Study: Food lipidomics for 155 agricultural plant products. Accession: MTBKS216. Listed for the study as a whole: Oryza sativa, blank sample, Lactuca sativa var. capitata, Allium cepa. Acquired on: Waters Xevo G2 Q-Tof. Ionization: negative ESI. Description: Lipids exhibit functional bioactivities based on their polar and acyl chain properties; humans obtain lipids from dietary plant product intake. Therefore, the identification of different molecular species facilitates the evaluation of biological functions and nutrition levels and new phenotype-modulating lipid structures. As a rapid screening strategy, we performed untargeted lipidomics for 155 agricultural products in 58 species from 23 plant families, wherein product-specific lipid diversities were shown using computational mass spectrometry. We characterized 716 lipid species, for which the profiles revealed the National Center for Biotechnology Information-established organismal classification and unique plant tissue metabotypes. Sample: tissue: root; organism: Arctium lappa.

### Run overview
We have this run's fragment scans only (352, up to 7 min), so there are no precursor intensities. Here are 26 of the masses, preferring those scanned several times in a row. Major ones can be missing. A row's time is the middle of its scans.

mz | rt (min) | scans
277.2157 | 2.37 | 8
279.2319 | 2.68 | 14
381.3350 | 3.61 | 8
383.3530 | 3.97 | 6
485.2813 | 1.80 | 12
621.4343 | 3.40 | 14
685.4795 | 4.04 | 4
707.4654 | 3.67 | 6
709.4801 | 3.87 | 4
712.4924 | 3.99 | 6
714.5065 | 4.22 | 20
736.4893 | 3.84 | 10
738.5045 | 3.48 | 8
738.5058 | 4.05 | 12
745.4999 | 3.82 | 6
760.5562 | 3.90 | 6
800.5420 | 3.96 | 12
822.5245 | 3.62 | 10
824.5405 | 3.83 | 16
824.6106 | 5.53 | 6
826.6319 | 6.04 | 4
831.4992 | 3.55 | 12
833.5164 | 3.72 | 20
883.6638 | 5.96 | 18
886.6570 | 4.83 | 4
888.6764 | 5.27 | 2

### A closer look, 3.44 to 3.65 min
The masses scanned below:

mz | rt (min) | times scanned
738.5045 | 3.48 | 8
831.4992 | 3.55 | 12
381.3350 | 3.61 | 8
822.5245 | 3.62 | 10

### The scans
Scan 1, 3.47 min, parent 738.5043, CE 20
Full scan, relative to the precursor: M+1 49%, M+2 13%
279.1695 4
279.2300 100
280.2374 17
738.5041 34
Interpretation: Composition C41H73NO8P-; not identified further. A better scan would help confirm this. Much of the strong signal is not assigned to this ion.

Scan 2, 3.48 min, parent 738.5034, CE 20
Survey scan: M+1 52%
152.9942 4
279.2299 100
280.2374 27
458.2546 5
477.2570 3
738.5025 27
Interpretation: Composition C41H73NO8P-; not identified further. A better scan would help confirm this. Much of the strong signal is not assigned to this ion.

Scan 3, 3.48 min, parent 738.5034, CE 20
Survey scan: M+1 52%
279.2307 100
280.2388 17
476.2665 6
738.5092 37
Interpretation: Composition C41H73NO8P-; not identified further. A better scan would help confirm this.

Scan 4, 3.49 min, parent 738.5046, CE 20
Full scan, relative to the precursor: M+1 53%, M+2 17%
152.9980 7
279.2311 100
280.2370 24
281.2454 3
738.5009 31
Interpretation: Composition C41H73NO8P-; not identified further. A better scan would help confirm this.

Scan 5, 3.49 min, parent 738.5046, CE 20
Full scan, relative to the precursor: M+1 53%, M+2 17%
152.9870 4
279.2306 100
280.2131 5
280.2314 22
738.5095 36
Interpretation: Composition C41H73NO8P-; not identified further. A better scan would help confirm this.

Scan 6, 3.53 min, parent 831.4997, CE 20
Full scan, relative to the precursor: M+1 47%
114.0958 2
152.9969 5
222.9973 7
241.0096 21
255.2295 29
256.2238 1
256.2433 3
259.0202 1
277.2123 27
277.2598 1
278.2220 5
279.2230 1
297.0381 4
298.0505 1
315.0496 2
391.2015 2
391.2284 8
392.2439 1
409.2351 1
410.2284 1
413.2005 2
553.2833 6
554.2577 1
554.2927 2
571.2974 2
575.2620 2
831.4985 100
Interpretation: Composition C43H76O13P-; not identified further. A better scan would help confirm this.

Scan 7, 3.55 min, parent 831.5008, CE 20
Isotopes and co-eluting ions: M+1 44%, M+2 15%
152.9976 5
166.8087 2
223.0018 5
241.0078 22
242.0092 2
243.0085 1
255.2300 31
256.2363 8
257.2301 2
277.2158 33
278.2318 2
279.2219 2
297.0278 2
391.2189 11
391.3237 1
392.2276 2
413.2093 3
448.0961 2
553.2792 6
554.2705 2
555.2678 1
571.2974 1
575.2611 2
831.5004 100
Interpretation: Tentative composition C43H76O13P-. A better scan would help confirm this.

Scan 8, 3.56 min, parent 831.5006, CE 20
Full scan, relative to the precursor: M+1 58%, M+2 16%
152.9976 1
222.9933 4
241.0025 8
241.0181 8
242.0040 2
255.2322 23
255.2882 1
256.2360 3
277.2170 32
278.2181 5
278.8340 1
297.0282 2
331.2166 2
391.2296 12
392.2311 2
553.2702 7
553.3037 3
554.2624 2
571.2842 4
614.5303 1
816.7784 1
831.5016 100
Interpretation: C43H76O13P-; most likely C43H77O13P as [M-H]-. No structure assigned. A better scan would help confirm this.
Peak assignments: 255.2322: C16H31O2-; 277.2170: C18H29O2-; 391.2296: C26H31O3-; 553.3037: C29H45O10-; 831.5016: precursor

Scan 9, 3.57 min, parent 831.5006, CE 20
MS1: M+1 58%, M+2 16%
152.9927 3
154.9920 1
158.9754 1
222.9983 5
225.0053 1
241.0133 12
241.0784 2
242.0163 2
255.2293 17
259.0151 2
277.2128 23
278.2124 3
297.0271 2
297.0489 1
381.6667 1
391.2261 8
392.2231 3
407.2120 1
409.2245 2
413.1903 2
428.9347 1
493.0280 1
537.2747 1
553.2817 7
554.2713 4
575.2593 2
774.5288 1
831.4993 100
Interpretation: Composition C43H76O13P-; not identified further. A better scan would help confirm this.

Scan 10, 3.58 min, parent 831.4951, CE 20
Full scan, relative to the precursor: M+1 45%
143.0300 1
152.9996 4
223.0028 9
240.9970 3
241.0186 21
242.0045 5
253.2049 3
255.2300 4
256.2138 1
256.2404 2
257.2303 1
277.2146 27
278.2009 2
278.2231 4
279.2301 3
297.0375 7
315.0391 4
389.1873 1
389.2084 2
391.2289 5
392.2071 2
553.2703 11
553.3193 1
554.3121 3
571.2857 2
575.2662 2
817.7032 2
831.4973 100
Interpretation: Composition C43H76O13P-; not identified further. A better scan would help confirm this.

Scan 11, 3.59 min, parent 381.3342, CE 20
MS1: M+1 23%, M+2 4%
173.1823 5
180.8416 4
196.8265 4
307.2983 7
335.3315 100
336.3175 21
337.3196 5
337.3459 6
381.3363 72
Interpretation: Composition C24H45O3-; not identified further. A better scan would help confirm this.
Peak assignments: 335.3315: C23H43O-; 337.3459: C23H45O-; 381.3363: precursor

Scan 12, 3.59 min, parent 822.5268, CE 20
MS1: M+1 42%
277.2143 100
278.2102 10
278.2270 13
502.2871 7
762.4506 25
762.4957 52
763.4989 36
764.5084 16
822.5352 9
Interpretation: Composition C45H77NO10P-; not identified further. A better scan would help confirm this. Much of the strong signal is not assigned to this ion.

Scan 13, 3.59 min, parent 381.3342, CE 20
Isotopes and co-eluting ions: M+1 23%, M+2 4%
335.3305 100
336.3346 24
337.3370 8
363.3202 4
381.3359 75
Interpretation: Tentative composition C24H45O3-.
Peak assignments: 335.3305: C23H43O-; 381.3359: precursor

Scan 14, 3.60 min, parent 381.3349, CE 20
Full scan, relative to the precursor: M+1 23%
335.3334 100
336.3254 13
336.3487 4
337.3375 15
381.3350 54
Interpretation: Tentative composition C24H45O3-.
Peak assignments: 335.3334: C23H43O-; 381.3350: precursor

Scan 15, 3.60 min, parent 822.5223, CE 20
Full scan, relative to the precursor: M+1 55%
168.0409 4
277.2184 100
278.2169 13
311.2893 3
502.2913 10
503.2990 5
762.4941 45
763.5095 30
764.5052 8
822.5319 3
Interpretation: C45H77NO10P-; most likely C44H76NO8P as [M+HCOO]-. No structure assigned. Class: Glycerophospholipids.
Peak assignments: 277.2184: C18H29O2-; 822.5319: precursor

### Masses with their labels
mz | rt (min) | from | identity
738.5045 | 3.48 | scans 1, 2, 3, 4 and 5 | probably C41H73NO8P- (the spectrum may be mixed)
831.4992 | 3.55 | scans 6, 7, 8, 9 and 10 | probably C43H77O13P [M-H]-
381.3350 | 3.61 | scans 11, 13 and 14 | probably C24H45O3-
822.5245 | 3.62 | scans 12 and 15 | probably C44H76NO8P [M+HCOO]-